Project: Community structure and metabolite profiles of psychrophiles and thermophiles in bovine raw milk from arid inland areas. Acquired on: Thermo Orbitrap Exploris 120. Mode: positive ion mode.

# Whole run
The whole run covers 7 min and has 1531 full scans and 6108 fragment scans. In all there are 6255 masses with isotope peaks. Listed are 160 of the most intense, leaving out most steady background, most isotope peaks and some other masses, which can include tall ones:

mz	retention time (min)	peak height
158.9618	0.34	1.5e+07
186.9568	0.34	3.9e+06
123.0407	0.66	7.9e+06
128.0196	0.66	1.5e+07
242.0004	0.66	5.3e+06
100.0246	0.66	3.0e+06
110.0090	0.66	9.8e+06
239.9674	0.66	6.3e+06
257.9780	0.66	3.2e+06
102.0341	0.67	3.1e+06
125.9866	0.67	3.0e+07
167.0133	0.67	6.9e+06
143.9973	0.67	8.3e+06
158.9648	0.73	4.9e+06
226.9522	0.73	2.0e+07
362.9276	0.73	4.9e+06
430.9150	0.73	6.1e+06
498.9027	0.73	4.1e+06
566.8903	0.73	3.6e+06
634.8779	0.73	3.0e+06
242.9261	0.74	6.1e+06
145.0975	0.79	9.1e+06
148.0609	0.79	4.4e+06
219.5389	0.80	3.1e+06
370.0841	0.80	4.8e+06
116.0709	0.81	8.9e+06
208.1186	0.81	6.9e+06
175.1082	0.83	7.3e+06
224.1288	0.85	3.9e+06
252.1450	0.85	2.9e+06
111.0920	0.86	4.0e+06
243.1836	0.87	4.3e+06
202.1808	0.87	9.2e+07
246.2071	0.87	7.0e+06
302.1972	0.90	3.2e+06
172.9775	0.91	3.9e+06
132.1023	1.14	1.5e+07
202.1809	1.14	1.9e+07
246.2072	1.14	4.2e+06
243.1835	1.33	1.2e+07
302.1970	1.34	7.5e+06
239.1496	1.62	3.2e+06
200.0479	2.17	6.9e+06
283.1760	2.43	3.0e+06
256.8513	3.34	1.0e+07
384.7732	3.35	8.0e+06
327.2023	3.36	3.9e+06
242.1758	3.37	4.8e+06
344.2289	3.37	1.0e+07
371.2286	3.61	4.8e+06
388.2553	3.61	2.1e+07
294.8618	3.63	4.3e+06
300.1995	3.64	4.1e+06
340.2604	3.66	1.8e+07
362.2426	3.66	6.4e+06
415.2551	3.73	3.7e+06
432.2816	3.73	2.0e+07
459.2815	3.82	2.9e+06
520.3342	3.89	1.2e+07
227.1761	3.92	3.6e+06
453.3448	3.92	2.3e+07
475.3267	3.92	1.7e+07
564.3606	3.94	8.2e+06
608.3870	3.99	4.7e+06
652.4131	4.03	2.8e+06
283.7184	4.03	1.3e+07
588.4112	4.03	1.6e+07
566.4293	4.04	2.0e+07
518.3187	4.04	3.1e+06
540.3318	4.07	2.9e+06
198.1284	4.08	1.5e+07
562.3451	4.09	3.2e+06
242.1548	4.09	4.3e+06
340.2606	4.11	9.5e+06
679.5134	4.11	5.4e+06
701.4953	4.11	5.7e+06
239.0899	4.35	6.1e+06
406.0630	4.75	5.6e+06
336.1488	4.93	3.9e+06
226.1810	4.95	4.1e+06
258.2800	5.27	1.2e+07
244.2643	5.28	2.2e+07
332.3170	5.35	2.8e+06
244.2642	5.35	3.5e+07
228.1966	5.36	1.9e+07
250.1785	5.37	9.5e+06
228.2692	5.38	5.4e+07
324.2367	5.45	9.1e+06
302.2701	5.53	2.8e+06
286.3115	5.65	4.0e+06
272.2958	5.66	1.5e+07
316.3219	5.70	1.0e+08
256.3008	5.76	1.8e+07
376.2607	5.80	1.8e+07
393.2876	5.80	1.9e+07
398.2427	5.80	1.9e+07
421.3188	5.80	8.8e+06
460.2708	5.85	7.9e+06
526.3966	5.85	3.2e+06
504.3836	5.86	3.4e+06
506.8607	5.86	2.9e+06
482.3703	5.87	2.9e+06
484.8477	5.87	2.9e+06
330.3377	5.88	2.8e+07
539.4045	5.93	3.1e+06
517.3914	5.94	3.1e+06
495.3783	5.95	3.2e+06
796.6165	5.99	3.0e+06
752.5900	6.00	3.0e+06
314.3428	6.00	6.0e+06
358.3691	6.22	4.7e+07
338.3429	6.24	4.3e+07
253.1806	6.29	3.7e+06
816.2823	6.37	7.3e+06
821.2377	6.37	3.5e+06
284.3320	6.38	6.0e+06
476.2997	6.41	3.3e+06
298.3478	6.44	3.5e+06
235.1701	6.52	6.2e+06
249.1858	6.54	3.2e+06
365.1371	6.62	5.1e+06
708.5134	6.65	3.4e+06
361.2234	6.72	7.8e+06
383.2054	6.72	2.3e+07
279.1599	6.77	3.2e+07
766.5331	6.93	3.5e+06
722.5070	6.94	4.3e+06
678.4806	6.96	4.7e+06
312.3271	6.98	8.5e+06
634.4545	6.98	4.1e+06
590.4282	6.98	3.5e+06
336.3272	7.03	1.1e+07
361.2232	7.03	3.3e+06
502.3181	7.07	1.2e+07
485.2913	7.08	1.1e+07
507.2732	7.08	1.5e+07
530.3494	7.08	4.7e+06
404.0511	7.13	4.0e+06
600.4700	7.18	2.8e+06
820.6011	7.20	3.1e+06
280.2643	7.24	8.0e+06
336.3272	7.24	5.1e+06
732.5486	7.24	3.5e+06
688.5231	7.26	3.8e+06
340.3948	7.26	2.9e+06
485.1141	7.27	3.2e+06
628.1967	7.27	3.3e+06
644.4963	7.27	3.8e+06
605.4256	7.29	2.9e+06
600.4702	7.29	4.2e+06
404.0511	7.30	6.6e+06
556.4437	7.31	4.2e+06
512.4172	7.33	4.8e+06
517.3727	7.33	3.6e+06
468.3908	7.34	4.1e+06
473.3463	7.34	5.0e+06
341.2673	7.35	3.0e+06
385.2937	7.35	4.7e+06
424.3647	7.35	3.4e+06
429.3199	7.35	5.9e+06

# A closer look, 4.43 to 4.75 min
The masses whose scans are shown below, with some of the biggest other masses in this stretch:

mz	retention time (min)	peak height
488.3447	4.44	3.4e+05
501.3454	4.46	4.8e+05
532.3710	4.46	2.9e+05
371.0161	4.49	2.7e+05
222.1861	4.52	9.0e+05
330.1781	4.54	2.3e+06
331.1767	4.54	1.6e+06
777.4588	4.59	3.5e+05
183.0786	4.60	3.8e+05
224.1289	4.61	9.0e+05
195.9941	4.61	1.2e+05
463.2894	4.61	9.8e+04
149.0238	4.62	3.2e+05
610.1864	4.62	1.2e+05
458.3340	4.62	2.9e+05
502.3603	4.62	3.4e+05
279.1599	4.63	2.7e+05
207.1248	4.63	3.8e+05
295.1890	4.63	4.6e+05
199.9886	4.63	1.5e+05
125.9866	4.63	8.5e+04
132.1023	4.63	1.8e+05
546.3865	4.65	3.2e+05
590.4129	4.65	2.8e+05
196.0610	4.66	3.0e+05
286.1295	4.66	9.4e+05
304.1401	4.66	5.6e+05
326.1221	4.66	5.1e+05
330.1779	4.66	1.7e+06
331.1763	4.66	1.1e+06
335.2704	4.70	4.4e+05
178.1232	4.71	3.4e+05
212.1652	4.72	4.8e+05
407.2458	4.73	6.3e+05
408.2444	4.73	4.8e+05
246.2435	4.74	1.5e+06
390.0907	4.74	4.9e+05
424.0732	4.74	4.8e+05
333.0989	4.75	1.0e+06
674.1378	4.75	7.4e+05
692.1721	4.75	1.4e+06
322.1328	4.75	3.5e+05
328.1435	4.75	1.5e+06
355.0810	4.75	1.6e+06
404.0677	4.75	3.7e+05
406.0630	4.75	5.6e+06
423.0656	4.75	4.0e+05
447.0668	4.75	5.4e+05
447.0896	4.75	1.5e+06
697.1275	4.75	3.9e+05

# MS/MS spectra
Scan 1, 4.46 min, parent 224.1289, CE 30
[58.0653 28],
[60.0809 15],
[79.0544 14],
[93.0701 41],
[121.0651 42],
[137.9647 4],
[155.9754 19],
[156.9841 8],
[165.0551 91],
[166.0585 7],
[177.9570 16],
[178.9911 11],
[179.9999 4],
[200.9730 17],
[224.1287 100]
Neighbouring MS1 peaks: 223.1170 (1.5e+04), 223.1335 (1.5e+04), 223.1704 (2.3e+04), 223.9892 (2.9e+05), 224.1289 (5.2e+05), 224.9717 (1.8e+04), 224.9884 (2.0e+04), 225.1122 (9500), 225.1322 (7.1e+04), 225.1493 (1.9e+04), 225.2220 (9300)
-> Ion formula C12H18NO3+; adduct and structure open.
Annotated peaks: 58.0653: C3H8N+ | 60.0809: C3H10N+ | 79.0544: C6H7+ | 93.0701: C7H9+ | 121.0651: C8H9O+ | 165.0551: C9H9O3+ | 224.1287: precursor

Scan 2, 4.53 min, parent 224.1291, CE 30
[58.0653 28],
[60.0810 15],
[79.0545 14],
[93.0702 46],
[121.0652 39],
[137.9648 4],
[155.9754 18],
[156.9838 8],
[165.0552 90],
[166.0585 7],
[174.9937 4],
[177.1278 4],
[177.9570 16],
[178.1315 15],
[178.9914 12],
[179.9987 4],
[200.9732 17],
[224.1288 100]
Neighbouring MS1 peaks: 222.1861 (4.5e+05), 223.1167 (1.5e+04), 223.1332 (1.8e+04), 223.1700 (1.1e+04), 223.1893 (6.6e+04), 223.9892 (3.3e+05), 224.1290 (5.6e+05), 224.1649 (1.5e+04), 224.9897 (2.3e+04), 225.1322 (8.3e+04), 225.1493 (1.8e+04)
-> Ion formula C12H18NO3+; adduct and structure open.
Annotated peaks: 58.0653: C3H8N+ | 60.0810: C3H10N+ | 79.0545: C6H7+ | 93.0702: C7H9+ | 121.0652: C8H9O+ | 165.0552: C9H9O3+ | 224.1288: precursor

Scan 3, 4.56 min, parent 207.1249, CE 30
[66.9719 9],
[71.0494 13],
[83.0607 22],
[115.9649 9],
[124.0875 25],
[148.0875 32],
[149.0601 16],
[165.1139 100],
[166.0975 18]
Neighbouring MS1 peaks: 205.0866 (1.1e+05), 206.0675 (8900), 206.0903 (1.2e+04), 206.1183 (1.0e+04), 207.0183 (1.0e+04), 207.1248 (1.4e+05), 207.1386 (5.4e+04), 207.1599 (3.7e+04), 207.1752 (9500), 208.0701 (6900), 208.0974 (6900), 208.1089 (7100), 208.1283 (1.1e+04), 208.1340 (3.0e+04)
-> Ion formula C10H15N4O+; adduct and structure open.
Annotated peaks: 71.0494: C4H7O+ | 83.0607: C4H7N2+ | 124.0875: C6H10N3+ | 148.0875: C8H10N3+ | 165.1139: C8H13N4+ | 166.0975: C8H12N3O+

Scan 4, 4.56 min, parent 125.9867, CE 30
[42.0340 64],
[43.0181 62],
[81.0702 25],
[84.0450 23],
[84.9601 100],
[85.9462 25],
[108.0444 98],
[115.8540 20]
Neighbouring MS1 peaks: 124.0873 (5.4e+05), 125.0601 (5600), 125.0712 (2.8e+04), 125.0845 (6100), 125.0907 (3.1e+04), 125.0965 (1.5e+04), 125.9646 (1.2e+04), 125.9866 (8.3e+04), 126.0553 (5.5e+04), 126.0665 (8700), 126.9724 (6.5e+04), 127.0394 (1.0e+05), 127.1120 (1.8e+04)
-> Likely inorganic or metal-containing ion.

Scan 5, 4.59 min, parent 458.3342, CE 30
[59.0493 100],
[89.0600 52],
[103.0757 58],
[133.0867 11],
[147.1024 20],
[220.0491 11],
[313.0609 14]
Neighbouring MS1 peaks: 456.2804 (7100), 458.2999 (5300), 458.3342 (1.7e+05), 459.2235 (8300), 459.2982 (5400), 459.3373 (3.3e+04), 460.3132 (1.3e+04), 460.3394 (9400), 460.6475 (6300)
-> Ion C21H48NO9+, likely [M+NH4]+ of C21H44O9; structure open. Class: Organooxygen compounds.
Structure candidates for C21H44O9 [M+NH4]+, most likely first: 17% CCCCOCCOCCOCCOCCOCCOCCOCCOCCOC | 83% none of these
Annotated peaks: 59.0493: C3H7O+ | 89.0600: C4H9O2+ | 103.0757: C5H11O2+ | 133.0867: C6H13O3+ | 147.1024: C7H15O3+

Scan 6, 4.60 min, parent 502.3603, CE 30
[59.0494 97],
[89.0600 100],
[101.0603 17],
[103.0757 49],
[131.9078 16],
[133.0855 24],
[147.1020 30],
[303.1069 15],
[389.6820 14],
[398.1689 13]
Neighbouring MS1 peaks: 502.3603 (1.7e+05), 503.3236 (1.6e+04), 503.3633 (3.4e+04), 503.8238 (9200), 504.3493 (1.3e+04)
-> Ion C23H52NO10+, likely [M+NH4]+ of C23H48O10; structure open. Class: Organooxygen compounds.
Structure candidates for C23H48O10 [M+NH4]+, most likely first: 20% CCCCOCCOCCOCCOCCOCCOCCOCCOCCOCCOC | 80% none of these
Annotated peaks: 59.0494: C3H7O+ | 89.0600: C4H9O2+ | 101.0603: C5H9O2+ | 103.0757: C5H11O2+ | 133.0855: C6H13O3+ | 147.1020: C7H15O3+

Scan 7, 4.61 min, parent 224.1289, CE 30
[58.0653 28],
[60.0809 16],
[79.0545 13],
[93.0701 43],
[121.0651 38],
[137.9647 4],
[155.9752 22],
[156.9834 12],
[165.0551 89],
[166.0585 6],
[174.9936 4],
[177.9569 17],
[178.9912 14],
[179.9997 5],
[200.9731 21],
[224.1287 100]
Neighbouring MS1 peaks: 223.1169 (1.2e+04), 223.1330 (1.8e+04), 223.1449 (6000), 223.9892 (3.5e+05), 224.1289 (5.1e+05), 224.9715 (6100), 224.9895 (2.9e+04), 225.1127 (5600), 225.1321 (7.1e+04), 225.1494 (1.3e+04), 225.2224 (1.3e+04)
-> Ion formula C12H18NO3+; adduct and structure open.
Annotated peaks: 58.0653: C3H8N+ | 60.0809: C3H10N+ | 79.0545: C6H7+ | 93.0701: C7H9+ | 121.0651: C8H9O+ | 165.0551: C9H9O3+ | 224.1287: precursor

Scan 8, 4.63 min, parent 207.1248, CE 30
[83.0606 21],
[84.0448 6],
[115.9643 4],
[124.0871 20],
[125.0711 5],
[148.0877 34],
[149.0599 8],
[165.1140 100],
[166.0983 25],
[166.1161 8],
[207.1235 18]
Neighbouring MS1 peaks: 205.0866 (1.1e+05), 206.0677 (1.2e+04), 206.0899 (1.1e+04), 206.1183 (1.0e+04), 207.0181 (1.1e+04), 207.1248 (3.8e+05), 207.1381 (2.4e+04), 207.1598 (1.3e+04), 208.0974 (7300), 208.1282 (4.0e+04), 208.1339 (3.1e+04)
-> Ion formula C10H15N4O+; adduct and structure open.
Annotated peaks: 83.0606: C4H7N2+ | 84.0448: C4H6NO+ | 124.0871: C6H10N3+ | 125.0711: C6H9N2O+ | 148.0877: C8H10N3+ | 165.1140: C8H13N4+ | 166.0983: C8H12N3O+ | 207.1235: precursor

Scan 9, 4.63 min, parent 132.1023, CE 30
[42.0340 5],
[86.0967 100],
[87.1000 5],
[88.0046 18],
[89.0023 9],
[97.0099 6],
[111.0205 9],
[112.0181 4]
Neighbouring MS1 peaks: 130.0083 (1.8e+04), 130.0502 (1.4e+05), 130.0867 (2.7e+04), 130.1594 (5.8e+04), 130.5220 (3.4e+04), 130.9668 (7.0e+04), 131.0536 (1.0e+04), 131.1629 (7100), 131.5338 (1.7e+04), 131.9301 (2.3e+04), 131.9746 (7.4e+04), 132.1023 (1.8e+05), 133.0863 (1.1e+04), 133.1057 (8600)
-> Ion C6H14NO2+, likely [M+H]+ of C6H13NO2; structure open. Class: Carboxylic acids and derivatives. A better scan would help confirm this.
Structure candidates for C6H13NO2 [M+H]+, most likely first: 12% Leucine, CC(C)CC(N)C(=O)O | 6% Isoleucine, CCC(C)C(N)C(=O)O | 4% Norleucine, CCCCC(N)C(=O)O | 78% none of these
Annotated peaks: 42.0340: C2H4N+ | 86.0967: C5H12N+

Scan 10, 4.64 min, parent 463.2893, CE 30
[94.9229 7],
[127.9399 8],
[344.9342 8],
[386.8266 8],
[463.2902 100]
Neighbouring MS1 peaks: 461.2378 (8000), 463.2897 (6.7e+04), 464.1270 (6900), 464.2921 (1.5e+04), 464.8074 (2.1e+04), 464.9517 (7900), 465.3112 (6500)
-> Elutes with scan 5, and together they fit one molecule, C21H44O9, as [M+NH4]+ there and [M+Na]+ here. So this ion is probably C21H44NaO9+.

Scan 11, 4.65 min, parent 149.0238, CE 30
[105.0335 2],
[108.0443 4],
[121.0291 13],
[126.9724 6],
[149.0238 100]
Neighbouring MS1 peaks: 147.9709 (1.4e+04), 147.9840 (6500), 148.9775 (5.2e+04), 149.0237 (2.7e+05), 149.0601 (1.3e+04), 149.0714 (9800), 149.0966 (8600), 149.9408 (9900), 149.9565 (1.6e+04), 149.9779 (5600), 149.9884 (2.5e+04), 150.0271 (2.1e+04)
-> Ion formula C8H5O3+; adduct and structure open. May be an in-source fragment.
Annotated peaks: 105.0335: C7H5O+ | 121.0291: C7H5O2+ | 149.0238: precursor

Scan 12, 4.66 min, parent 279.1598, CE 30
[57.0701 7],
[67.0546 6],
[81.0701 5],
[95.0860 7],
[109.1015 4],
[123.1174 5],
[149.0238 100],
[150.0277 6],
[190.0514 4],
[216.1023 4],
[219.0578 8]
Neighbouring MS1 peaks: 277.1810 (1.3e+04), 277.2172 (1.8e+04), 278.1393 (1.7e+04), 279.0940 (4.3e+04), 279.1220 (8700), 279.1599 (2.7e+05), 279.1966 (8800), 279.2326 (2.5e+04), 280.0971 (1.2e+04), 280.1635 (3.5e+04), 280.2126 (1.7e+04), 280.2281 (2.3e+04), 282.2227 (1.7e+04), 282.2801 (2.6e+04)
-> Level 3: C16H22O4 | [M+H]+ | Dibutyl phthalate or isomer | C(C)CCOC(=O)c1ccccc1C(=O)OCCCC Alternative with the same formula: Diisobutyl phthalate (CC(C)COC(=O)c1ccccc1C(=O)OCC(C)C).
Annotated peaks: 57.0701: C4H9+ | 67.0546: C5H7+ | 81.0701: C6H9+ | 95.0860: C7H11+ | 109.1015: C8H13+ | 123.1174: C9H15+ | 149.0238: C8H5O3+

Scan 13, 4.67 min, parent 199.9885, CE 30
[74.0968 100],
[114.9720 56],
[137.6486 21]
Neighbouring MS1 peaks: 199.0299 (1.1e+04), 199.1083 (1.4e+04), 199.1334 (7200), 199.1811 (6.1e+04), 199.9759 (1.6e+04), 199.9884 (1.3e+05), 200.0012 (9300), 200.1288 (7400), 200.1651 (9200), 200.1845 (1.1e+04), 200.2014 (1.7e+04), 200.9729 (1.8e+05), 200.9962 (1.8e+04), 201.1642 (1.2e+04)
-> Likely iron adduct ion: FeC5H8N2O3+. A better scan would help confirm this.

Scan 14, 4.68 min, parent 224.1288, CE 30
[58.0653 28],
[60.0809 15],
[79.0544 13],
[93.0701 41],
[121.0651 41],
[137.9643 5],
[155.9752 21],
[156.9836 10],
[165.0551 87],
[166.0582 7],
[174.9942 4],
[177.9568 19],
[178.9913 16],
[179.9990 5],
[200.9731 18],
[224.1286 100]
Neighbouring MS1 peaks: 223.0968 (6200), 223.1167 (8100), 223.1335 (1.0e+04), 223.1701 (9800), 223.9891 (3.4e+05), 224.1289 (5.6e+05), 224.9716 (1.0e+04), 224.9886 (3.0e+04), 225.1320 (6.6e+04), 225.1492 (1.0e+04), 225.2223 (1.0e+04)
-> Ion formula C12H18NO3+; adduct and structure open.
Annotated peaks: 58.0653: C3H8N+ | 60.0809: C3H10N+ | 79.0544: C6H7+ | 93.0701: C7H9+ | 121.0651: C8H9O+ | 165.0551: C9H9O3+ | 224.1286: precursor

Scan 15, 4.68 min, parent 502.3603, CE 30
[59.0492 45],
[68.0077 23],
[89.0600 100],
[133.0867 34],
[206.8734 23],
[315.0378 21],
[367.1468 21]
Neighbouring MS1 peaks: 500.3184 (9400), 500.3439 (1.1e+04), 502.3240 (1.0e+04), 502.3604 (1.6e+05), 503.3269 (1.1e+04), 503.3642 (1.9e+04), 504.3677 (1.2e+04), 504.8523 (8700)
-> Ion C23H52NO10+, likely [M+NH4]+ of C23H48O10; structure open. A better scan would help confirm this.
Structure candidates for C23H48O10 [M+NH4]+, most likely first: 18% CCCCOCCOCCOCCOCCOCCOCCOCCOCCOCCOC | 82% none of these
Annotated peaks: 59.0492: C3H7O+ | 89.0600: C4H9O2+ | 133.0867: C6H13O3+

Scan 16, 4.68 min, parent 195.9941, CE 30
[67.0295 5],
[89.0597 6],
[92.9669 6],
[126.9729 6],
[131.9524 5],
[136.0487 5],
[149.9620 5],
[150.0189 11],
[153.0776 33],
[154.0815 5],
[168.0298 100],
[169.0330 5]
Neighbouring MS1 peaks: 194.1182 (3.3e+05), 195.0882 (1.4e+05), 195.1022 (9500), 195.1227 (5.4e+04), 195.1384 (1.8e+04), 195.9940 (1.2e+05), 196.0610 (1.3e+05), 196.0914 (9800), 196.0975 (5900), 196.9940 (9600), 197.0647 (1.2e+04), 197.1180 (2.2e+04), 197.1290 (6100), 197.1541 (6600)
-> Unknown. The spectrum may be mixed.

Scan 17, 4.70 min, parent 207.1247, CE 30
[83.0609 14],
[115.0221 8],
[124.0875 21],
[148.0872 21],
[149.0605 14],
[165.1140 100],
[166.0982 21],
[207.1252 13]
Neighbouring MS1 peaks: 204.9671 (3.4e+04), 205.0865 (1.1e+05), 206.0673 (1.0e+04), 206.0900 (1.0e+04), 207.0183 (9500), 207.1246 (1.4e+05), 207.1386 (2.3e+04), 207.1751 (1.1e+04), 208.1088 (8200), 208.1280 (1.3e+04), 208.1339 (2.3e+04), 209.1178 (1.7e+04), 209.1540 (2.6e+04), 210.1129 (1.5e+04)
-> Ion C10H15N4O+, likely [M+H]+ of C10H14N4O; structure open.
Annotated peaks: 83.0609: C4H7N2+ | 124.0875: C6H10N3+ | 148.0872: C8H10N3+ | 165.1140: C8H13N4+ | 166.0982: C8H12N3O+ | 207.1252: precursor

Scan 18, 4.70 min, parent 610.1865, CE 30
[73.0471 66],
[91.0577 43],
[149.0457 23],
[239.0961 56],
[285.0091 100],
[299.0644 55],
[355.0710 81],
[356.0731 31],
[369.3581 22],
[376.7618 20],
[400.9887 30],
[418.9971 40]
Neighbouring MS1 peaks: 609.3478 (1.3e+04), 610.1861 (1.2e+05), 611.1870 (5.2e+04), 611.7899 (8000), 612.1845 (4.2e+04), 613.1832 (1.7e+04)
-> Likely siloxane background ion.

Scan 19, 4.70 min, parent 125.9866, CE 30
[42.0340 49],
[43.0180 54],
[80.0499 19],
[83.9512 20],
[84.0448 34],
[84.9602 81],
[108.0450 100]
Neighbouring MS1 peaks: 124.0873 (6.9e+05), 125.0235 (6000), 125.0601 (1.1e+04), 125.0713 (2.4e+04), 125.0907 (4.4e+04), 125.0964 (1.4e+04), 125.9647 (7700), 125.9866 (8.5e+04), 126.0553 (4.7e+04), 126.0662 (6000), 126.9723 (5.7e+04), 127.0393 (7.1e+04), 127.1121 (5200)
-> Likely inorganic or metal-containing ion.

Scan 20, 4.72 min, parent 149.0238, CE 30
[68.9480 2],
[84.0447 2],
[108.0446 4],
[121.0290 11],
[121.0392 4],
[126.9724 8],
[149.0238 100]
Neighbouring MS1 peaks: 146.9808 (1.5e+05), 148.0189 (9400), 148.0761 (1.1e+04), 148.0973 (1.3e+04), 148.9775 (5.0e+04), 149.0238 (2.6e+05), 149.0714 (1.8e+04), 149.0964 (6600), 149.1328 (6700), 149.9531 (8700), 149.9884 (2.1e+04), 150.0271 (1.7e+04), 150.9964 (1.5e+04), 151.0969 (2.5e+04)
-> Ion formula C8H5O3+; adduct and structure open. May be an in-source fragment.

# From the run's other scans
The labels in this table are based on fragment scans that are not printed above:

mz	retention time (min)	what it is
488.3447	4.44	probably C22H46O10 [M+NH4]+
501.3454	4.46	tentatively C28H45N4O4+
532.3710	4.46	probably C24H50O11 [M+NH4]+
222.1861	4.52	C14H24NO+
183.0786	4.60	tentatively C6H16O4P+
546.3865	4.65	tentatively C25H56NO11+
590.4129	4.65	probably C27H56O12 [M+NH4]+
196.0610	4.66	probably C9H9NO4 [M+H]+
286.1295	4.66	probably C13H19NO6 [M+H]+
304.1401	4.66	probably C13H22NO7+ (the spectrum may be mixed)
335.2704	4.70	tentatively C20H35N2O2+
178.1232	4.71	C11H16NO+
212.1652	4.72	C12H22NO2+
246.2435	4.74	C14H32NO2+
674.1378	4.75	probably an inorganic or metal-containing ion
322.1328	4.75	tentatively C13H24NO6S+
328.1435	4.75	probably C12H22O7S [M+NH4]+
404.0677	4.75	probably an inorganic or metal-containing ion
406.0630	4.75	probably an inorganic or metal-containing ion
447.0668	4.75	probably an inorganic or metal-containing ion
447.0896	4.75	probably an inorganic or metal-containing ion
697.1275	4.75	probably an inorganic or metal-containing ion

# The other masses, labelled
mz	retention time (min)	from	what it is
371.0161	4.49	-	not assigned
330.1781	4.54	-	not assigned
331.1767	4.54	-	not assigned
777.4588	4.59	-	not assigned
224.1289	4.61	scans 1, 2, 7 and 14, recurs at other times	C12H18NO3+ (perhaps background, or a peak's tail)
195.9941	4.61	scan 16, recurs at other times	not assigned (perhaps background, or a peak's tail)
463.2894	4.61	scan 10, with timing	probably [M+Na]+ of the molecule that gives 458.3340 (C21H44O9)
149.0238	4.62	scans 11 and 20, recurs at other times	C8H5O3+ (perhaps background, or a peak's tail)
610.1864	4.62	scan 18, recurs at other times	probably a siloxane background ion (perhaps background, or a peak's tail)
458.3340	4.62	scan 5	probably C21H44O9 [M+NH4]+
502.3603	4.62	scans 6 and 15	probably C23H48O10 [M+NH4]+
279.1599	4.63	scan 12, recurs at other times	tentatively Dibutyl phthalate or an isomer, C16H22O4 [M+H]+, usually a lab contaminant (perhaps background, or a peak's tail)
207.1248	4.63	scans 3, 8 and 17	probably C10H14N4O [M+H]+
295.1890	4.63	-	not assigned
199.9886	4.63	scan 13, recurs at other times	probably an iron adduct ion (perhaps background, or a peak's tail)
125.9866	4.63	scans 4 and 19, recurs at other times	probably an inorganic or metal-containing ion (perhaps background, or a peak's tail)
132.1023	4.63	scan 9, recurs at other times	probably C6H13NO2 [M+H]+ (perhaps background, or a peak's tail)
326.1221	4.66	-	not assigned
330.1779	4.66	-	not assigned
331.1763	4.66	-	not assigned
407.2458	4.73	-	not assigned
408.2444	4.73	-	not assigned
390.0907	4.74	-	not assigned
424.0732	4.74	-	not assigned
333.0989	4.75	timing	probably [M+Na]+ of the molecule that gives 328.1435 (C12H22O7S)
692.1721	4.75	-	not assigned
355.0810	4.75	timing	probably [M+2Na-H]+ of the molecule that gives 328.1435 (C12H22O7S)
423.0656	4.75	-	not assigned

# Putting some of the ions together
- At 4.62 min, 2 masses probably come from one molecule, C21H44O9: 458.3340 [M+NH4]+ and 463.2894 [M+Na]+.
- At 4.75 min, 3 masses probably come from one molecule, C12H22O7S: 328.1435 [M+NH4]+, 333.0989 [M+Na]+ and 355.0810 [M+2Na-H]+.